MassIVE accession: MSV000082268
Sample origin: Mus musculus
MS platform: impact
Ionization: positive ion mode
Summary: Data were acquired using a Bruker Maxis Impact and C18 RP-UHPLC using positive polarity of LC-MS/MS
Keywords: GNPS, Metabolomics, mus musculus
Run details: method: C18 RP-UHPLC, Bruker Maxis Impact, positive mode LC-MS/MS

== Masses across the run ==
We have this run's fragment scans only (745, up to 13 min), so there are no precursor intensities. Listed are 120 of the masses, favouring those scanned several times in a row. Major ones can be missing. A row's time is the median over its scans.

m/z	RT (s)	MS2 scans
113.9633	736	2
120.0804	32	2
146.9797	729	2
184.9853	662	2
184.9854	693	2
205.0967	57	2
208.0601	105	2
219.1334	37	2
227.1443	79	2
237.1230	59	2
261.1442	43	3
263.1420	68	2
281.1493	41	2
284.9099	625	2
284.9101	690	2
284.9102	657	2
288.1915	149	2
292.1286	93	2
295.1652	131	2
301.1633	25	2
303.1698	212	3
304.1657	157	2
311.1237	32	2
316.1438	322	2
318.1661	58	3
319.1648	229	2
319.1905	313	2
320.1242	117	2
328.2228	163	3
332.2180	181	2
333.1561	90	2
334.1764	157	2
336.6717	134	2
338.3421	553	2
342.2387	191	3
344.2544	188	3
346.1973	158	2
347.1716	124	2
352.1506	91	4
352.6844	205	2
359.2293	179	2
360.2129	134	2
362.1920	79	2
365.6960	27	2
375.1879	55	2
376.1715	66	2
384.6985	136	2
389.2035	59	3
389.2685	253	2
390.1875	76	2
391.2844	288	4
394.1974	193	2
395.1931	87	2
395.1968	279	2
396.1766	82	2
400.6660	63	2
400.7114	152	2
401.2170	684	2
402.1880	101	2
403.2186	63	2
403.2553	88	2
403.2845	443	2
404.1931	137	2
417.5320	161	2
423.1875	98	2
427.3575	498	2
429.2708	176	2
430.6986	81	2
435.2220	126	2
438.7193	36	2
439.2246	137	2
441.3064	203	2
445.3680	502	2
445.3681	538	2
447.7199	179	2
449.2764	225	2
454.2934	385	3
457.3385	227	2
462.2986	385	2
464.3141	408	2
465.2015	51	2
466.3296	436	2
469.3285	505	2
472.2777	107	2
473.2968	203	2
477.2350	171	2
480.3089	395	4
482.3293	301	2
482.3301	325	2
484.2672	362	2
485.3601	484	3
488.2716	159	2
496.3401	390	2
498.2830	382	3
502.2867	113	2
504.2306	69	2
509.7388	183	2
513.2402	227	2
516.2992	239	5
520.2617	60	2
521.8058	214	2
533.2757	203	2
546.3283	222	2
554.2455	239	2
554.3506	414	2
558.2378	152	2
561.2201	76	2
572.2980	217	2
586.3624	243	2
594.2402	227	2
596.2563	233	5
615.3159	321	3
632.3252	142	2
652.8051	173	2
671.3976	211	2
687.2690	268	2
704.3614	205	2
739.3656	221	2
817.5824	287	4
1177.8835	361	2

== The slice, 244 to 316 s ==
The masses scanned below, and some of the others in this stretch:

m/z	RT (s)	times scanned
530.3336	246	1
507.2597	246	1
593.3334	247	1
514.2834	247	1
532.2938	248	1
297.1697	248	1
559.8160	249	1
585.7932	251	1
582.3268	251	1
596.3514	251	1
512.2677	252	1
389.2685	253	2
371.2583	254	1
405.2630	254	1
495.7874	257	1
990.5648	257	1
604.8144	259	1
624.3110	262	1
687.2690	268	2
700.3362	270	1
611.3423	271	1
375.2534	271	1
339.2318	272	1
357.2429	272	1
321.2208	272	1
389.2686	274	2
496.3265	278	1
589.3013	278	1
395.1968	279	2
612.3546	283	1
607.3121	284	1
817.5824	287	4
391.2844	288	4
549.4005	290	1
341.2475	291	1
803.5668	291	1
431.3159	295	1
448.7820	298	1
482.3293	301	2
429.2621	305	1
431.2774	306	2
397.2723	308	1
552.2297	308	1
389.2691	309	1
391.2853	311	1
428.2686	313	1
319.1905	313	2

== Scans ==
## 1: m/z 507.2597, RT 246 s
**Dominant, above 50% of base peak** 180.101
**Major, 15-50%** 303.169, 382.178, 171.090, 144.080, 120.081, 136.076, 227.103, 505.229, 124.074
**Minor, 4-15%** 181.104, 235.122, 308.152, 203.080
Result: Small ions: 144.080 C10H10N+, 136.076 C8H10NO+.

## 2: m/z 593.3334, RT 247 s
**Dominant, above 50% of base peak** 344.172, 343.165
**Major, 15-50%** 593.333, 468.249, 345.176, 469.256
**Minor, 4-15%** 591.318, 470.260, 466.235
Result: C33H45N4O6+; most likely C33H44N4O6 as [M+H]+. No structure assigned. Likely class: Tetrapyrroles and derivatives.
Fragment ions:
  m/z 343.165 C19H23N2O4+
  m/z 344.172 C19H24N2O4+•
  m/z 593.333 C33H45N4O6+ precursor
Chance of each structure for C33H44N4O6 [M+H]+:
  CCC1=C(C)C(=O)NC1CC1=NC(=Cc2[nH]c(CC3NC(=O)C(CC)C3C)c(C)c2CCC(=O)O)C(CCC(=O)O)=C1C (in silico): 12%
  CCC=C(C)C(Cc1[nH]c(C=C2N=C(CC3NC(=O)C(C)=C3CC)C(C)=C2CCC(=O)O)c(CCC(=O)O)c1C)NC=O: 4%
  something else: 84%

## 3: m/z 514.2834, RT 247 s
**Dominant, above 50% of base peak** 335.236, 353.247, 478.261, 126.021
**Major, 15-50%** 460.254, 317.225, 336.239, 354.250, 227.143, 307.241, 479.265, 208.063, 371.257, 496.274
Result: [M+H]+ of C26H43NO7S; best candidate, uncertain: 7-oxo-taurodeoxycholate, CC(CCC(=O)NCCS(=O)(=O)O)C1CCC2C3C(=O)CC4CC(O)CCC4(C)C3CC(O)C12C. Likely class: Steroids and steroid derivatives.
Fragment ions:
  m/z 126.021 C2H8NO3S+
  m/z 208.063 C7H14NO4S+
  m/z 227.143 C16H19O+
  m/z 307.241 C23H31+
  m/z 317.225 C24H29+
  m/z 335.236 C24H31O+
  m/z 353.247 C24H33O2+
  m/z 371.257 C24H35O3+
  m/z 478.261 C26H40NO5S+ (2 H2O lost)
Chance of each structure for C26H43NO7S [M+H]+:
  7-oxo-taurodeoxycholate, CC(CCC(=O)NCCS(=O)(=O)O)C1CCC2C3C(=O)CC4CC(O)CCC4(C)C3CC(O)C12C: 69%
  something else: 31%

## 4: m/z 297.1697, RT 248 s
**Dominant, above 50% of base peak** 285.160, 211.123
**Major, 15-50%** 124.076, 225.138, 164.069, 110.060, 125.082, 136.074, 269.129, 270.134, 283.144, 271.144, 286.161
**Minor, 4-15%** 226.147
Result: Small ions: 110.060 C6H8NO+.

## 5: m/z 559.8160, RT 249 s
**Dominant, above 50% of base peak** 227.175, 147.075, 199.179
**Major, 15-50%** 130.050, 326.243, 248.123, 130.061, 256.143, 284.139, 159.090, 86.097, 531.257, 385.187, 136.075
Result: Small ions: 147.075 C5H11N2O3+, 136.075 C8H10NO+, 130.050 C5H8NO3+, 86.097 C5H12N+.

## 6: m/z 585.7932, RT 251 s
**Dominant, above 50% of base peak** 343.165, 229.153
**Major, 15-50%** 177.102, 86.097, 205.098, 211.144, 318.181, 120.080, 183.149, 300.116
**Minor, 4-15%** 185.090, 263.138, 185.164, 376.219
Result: Small ions: 86.097 C5H12N+.

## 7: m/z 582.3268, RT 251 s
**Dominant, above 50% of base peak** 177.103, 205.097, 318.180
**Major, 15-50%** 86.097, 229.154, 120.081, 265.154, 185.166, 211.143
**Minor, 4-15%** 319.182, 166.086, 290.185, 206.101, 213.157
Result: Tentative composition C31H44N5O6+. This scan alone may not settle the call.
Fragment ions:
  m/z 86.097 C5H12N+
  m/z 166.086 C9H12NO2+
  m/z 177.103 C10H13N2O+
  m/z 205.097 C11H13N2O2+
  m/z 211.143 C11H19N2O2+
  m/z 229.154 C11H21N2O3+
  m/z 265.154 C14H21N2O3+
  m/z 290.185 C16H24N3O2+
  m/z 318.180 C17H24N3O3+
Chance of each structure for C31H43N5O6 [M+H]+:
  CCC(C)C(NC(=O)C(Cc1ccccc1)NC(=O)CN)C(=O)NC(C(=O)NC(Cc1ccccc1)C(=O)O)C(C)C (in silico): 11%
  something else: 89%

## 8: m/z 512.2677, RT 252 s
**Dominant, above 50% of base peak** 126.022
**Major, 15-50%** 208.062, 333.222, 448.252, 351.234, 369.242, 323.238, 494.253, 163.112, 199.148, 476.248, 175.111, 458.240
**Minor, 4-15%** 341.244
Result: C26H42NO7S+; most likely C26H41NO7S as [M+H]+. No structure assigned. Likely class: Steroids and steroid derivatives.
Fragment ions:
  m/z 126.022 C2H8NO3S+
  m/z 163.112 C11H15O+
  m/z 175.111 C12H15O+
  m/z 199.148 C15H19+
  m/z 323.238 C20H35OS+
  m/z 333.222 C24H29O+
  m/z 351.234 C21H35O2S+
  m/z 369.242 C24H33O3+
  m/z 448.252 C25H38NO4S+ (CH2O2 + H2O lost)

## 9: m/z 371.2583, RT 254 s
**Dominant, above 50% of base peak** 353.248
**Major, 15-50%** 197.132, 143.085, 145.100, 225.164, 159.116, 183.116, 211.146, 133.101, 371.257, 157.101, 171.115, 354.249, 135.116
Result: C24H35O3+; most likely C24H38O5 as [M+H-2H2O]+. No structure assigned. Likely class: Steroids and steroid derivatives.
Fragment ions:
  m/z 133.101 C10H13+
  m/z 135.116 C10H15+
  m/z 143.085 C11H11+
  m/z 145.100 C11H13+
  m/z 157.101 C12H13+
  m/z 159.116 C12H15+
  m/z 183.116 C14H15+
  m/z 197.132 C15H17+
  m/z 371.257 C24H35O3+ precursor
Chance of each structure for C24H38O5 [M+H-2H2O]+:
  CC(CCC(=O)O)C1CCC2C3C(=CC(O)C12C)C1(C)CCC(O)CC1CC3O: 13%
  something else: 87%

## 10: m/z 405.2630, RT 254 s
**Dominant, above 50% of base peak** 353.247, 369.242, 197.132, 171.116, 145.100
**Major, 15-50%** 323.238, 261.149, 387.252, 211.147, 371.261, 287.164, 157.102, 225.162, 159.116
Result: Composition C24H37O5+; not identified further.
Fragment ions:
  m/z 145.100 C11H13+
  m/z 157.102 C12H13+
  m/z 159.116 C12H15+
  m/z 171.116 C13H15+
  m/z 197.132 C15H17+
  m/z 211.147 C16H19+
  m/z 225.162 C17H21+
  m/z 287.164 C18H23O3+
  m/z 369.242 C24H33O3+ (2 H2O lost)
  m/z 387.252 C24H35O4+ (H2O lost)
Chance of each structure:
  CC(CCC(=O)O)C1CCC2C3C(O)CC4CC(O)CC(OO)C4(C)C3CC(O)C12C as [M+H-2H2O]+: 6%
  CC(CC(O)C(=O)O)C1CCC2C3C(O)CC4CC(O)CC(O)C4(C)C3CC(O)C12C as [M+H-2H2O]+ (in silico): 5%
  7beta-hydroxy-3,12-dioxo-5beta-cholan-24-oate, CC(CCC(=O)O)C1CCC2C3C(O)CC4CC(=O)CCC4(C)C3CC(=O)C12C as [M+H]+: 4%
  CC(CC(O)C(=O)O)C1CCC2C3C(O)C(O)C4CC(O)CCC4(C)C3CC(O)C12C as [M+H-2H2O]+ (in silico): 3%
  something else: 82%

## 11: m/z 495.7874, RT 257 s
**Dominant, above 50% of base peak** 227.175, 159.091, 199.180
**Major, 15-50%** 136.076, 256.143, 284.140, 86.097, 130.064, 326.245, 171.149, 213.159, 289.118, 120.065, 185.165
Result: Small ions: 171.149 C9H19N2O+, 159.091 C10H11N2+, 136.076 C8H10NO+, 130.064 C9H8N+, 120.065 C4H10NO3+.

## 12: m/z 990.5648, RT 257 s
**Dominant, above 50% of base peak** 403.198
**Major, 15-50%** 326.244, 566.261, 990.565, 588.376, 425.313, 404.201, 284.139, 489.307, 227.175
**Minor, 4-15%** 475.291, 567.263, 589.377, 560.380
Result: Tentative composition C51H76N9O11+.
Fragment ions:
  m/z 227.175 C12H23N2O2+
  m/z 284.139 C16H18N3O2+
  m/z 326.244 C17H32N3O3+
  m/z 425.313 C23H37N8+
  m/z 990.565 C51H76N9O11+ precursor

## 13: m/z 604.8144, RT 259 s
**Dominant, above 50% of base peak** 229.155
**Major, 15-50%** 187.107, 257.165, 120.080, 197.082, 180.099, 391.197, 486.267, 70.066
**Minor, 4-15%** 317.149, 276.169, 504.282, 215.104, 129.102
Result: Small ions: 129.102 C6H13N2O+.

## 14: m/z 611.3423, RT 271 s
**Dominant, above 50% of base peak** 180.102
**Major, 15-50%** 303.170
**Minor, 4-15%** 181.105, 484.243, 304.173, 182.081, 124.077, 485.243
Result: C33H47N4O7+; most likely C33H46N4O7 as [M+H]+. No structure assigned. Likely class: Tetrapyrroles and derivatives.
Fragment ions:
  m/z 180.102 C10H14NO2+
  m/z 182.081 C9H12NO3+
  m/z 303.170 C17H23N2O3+
  m/z 484.243 C26H34N3O6+
  m/z 485.243 C30H33N2O4+

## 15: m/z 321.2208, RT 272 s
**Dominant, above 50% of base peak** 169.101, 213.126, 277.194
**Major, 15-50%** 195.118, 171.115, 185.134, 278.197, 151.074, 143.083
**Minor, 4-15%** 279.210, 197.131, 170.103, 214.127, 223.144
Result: Tentative composition C23H29O+. This scan alone may not settle the call.
Fragment ions:
  m/z 169.101 C13H13+
  m/z 213.126 C15H17O+
  m/z 277.194 C21H25+ (C2H4O lost)
  m/z 279.210 C21H27+ (C2H2O lost)

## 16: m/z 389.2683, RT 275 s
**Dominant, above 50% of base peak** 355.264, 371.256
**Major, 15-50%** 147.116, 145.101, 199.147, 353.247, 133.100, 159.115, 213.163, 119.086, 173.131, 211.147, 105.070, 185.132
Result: Composition C24H37O4+; not identified further. Likely class: Steroids and steroid derivatives.
Fragment ions:
  m/z 105.070 C8H9+
  m/z 119.086 C9H11+
  m/z 133.100 C10H13+
  m/z 145.101 C11H13+
  m/z 147.116 C11H15+
  m/z 173.131 C13H17+
  m/z 185.132 C14H17+
  m/z 199.147 C15H19+
  m/z 211.147 C16H19+
  m/z 213.163 C16H21+
  m/z 353.247 C24H33O2+ (2 H2O lost)
  m/z 371.256 C24H35O3+ (H2O lost)

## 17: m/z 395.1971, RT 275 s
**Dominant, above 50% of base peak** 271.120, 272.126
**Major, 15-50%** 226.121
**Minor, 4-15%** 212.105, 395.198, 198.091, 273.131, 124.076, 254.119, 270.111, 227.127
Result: Tentative composition C23H27N2O4+.
Fragment ions:
  m/z 124.076 C7H10NO+
  m/z 198.091 C13H12NO+
  m/z 226.121 C15H16NO+
  m/z 271.120 C16H17NO3+•
  m/z 395.198 C23H27N2O4+ precursor

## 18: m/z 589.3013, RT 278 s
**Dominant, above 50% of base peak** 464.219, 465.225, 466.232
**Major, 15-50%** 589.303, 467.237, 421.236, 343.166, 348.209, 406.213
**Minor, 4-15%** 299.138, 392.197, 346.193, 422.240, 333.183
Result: C33H41N4O6+; most likely C33H40N4O6 as [M+H]+. No structure assigned. Likely class: Tetrapyrroles and derivatives.
Fragment ions:
  m/z 299.138 C17H19N2O3+
  m/z 333.183 C23H25O2+
  m/z 343.166 C22H21N3O+•
  m/z 406.213 C24H28N3O3+
  m/z 465.225 C28H33O6+
  m/z 466.232 C26H32N3O5+
  m/z 589.303 C33H41N4O6+ precursor
Chance of each structure for C33H40N4O6 [M+H]+:
  CC=C1C(=CC2=NC(=Cc3[nH]c(CC4NC(=O)C(CC)=C4C)c(C)c3CCC(=O)O)C(CCC(=O)O)=C2C)NC(=O)C1C (in silico): 13%
  something else: 87%

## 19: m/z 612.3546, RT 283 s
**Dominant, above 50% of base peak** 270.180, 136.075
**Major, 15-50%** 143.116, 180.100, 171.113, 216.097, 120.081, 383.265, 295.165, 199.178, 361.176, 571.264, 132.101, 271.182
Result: Small ions: 171.113 C8H15N2O2+, 136.075 C8H10NO+.

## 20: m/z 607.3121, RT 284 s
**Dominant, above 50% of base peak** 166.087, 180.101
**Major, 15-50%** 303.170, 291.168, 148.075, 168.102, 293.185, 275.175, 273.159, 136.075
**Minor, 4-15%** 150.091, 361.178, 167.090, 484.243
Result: Tentative composition C33H43N4O7+. Likely class: Tetrapyrroles and derivatives. This scan alone may not settle the call.
Fragment ions:
  m/z 136.075 C8H10NO+
  m/z 148.075 C9H10NO+
  m/z 150.091 C9H12NO+
  m/z 166.087 C9H12NO2+
  m/z 168.102 C9H14NO2+
  m/z 180.101 C10H14NO2+
  m/z 273.159 C16H21N2O2+
  m/z 275.175 C16H23N2O2+
  m/z 291.168 C16H23N2O3+
  m/z 293.185 C16H25N2O3+
  m/z 303.170 C17H23N2O3+
  m/z 361.178 C24H25O3+
  m/z 484.243 C26H34N3O6+

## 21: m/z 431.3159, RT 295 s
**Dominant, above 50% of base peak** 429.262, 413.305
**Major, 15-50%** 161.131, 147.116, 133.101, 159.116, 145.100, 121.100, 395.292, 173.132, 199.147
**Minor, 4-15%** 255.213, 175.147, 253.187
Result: Composition C27H43O4+; not identified further. This scan alone may not settle the call.
Fragment ions:
  m/z 121.100 C9H13+
  m/z 133.101 C10H13+
  m/z 145.100 C11H13+
  m/z 147.116 C11H15+
  m/z 159.116 C12H15+
  m/z 173.132 C13H17+
  m/z 175.147 C13H19+
  m/z 395.292 C27H39O2+ (2 H2O lost)
  m/z 413.305 C27H41O3+ (H2O lost)

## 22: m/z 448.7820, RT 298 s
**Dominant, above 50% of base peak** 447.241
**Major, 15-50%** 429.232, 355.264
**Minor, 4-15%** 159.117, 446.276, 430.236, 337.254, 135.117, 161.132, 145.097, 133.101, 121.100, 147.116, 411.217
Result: Small ions: 161.132 C12H17+, 159.117 C12H15+, 147.116 C11H15+, 135.117 C10H15+, 133.101 C10H13+.

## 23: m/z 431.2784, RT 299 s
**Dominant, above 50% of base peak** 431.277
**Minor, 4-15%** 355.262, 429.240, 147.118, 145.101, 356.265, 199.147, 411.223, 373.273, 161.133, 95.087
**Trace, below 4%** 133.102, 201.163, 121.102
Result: Composition C24H40NaO5+; not identified further. This scan alone may not settle the call.
Fragment ions:
  m/z 121.102 C9H13+
  m/z 133.102 C10H13+
  m/z 145.101 C11H13+
  m/z 199.147 C15H19+
  m/z 201.163 C15H21+
  m/z 355.262 C24H35O2+
  m/z 373.273 C24H37O3+
  m/z 431.277 C24H40NaO5+ precursor

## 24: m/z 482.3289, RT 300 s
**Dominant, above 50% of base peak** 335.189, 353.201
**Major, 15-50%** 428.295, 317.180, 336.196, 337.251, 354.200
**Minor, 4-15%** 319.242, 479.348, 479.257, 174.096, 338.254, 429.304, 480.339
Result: C27H48NO4S+; most likely C27H47NO4S as [M+H]+. No structure assigned.

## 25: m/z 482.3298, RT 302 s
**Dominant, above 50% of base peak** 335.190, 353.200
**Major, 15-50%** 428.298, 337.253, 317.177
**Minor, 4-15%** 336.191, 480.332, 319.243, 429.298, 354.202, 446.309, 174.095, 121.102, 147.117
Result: C27H48NO4S+; most likely C27H47NO4S as [M+H]+. No structure assigned. Likely class: Steroids and steroid derivatives.
Fragment ions:
  m/z 121.102 C9H13+
  m/z 147.117 C11H15+
  m/z 317.177 C16H29O4S+
  m/z 335.190 C19H29NO2S+•
  m/z 353.200 C19H31NO3S+•
  m/z 428.298 C27H42NOS+ (3 H2O lost)
  m/z 446.309 C27H44NO2S+ (2 H2O lost)
Chance of each structure for C27H47NO4S [M+H]+:
  CSCCNC(=O)CCC(C)C1CCC2C3C(O)C(O)C4CC(O)CCC4(C)C3CCC12C: 47%
  CSCCNC(=O)CCC(C)C1CCC2C3C(O)CC4CC(O)CCC4(C)C3CC(O)C12C: 20%
  something else: 33%

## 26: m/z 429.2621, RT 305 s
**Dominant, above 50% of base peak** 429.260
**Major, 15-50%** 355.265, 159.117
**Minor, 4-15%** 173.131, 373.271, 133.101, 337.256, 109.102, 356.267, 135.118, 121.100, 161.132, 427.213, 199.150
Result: Composition C24H38NaO5+; not identified further. This scan alone may not settle the call.

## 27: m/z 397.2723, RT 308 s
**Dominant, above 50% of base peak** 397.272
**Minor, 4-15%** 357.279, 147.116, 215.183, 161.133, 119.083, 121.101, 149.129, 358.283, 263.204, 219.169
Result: C24H38NaO3+; most likely C24H38O3 as [M+Na]+. No structure assigned.

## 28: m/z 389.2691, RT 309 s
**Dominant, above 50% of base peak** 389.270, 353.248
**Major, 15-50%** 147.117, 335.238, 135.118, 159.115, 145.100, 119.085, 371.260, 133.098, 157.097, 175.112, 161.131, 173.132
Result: Composition C24H37O4+; not identified further. This scan alone may not settle the call.

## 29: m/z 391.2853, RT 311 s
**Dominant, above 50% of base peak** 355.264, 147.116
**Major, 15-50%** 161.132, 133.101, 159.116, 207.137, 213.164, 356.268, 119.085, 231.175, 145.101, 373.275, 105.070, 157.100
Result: C24H39O4+; most likely C24H38O4 as [M+H]+. No structure assigned. Likely class: Steroids and steroid derivatives.
Fragment ions:
  m/z 105.070 C8H9+
  m/z 119.085 C9H11+
  m/z 133.101 C10H13+
  m/z 145.101 C11H13+
  m/z 147.116 C11H15+
  m/z 157.100 C12H13+
  m/z 159.116 C12H15+
  m/z 161.132 C12H17+
  m/z 207.137 C13H19O2+
  m/z 213.164 C16H21+
Chance of each structure:
  CC(CCC(=O)O)C1CCC2C3CC(=O)C4CC(O)CCC4(C)C3CCC12C as [M+H]+: 16%
  3beta,7beta-Dihydroxychol-5-en-24-oic Acid, CC(CCC(=O)O)C1CCC2C3C(O)C=C4CC(O)CCC4(C)C3CCC12C as [M+H]+: 6%
  Muricholic acid, CC(CCC(=O)O)C1CCC2C3C(O)C(O)C4CC(O)CCC4(C)C3CCC12C as [M+H-H2O]+: 4%
  12alpha-hydroxy-3-oxo-5beta-cholan-24-oate, CC(CCC(=O)O)C1CCC2C3CCC4CC(=O)CCC4(C)C3CC(O)C12C as [M+H]+: 4%
  something else: 70%

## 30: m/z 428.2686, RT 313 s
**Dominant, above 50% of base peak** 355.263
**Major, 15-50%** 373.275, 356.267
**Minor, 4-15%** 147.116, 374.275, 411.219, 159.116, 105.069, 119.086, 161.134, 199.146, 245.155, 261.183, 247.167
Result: Small ions: 159.116 C12H15+, 119.086 C9H11+.

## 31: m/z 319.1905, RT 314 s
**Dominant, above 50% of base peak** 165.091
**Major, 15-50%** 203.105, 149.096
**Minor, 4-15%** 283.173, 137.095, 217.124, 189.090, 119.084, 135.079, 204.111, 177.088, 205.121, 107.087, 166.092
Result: C19H27O4+; most likely C19H26O4 as [M+H]+. No structure assigned. This scan alone may not settle the call.
Fragment ions:
  m/z 135.079 C9H11O+
  m/z 137.095 C9H13O+
  m/z 149.096 C10H13O+
  m/z 165.091 C10H13O2+
  m/z 189.090 C12H13O2+
  m/z 205.121 C13H17O2+
Chance of each structure for C19H26O4 [M+H]+:
  Cc1c(C)c2c(c(C)c1O)C=CC(C)(CCCC(C)C(=O)O)O2 (in silico): 11%
  something else: 89%

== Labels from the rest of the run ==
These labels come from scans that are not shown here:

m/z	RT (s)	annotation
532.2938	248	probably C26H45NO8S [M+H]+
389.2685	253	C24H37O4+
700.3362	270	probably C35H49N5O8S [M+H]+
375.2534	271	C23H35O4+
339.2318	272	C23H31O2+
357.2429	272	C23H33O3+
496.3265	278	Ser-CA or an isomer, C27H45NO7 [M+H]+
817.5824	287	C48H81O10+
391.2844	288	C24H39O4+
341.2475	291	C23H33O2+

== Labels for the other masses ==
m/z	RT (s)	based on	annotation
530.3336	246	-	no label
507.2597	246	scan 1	no label
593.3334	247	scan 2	probably C33H44N4O6 [M+H]+
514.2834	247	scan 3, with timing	tentatively 7-oxo-taurodeoxycholate, C26H43NO7S [M+H]+, though it may just be [M+H-H2O]+ of the molecule that gives 532.2938 (C26H45NO8S)
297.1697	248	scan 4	no label
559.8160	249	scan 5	no label
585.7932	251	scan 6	no label
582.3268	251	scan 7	tentatively C31H44N5O6+
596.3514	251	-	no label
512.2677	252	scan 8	probably C26H41NO7S [M+H]+
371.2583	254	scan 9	probably C24H38O5 [M+H-2H2O]+
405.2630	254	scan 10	C24H37O5+
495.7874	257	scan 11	no label
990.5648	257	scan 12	tentatively C51H76N9O11+
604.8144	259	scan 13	no label
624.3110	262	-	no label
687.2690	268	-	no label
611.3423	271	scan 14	probably C33H46N4O7 [M+H]+
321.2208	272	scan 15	tentatively C23H29O+
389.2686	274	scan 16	C24H37O4+
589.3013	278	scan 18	probably C33H40N4O6 [M+H]+
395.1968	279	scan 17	tentatively C23H27N2O4+
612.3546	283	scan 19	no label
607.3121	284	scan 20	tentatively C33H43N4O7+
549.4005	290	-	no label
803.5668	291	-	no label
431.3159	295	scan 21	probably C27H43O4+
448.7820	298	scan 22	no label
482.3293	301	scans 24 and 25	probably C27H47NO4S [M+H]+
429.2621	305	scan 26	probably C24H38NaO5+
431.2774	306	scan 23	probably C24H40NaO5+
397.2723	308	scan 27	probably C24H38O3 [M+Na]+
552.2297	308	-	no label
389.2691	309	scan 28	probably C24H37O4+
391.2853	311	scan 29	probably C24H38O4 [M+H]+
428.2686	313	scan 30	no label
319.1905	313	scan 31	probably C19H26O4 [M+H]+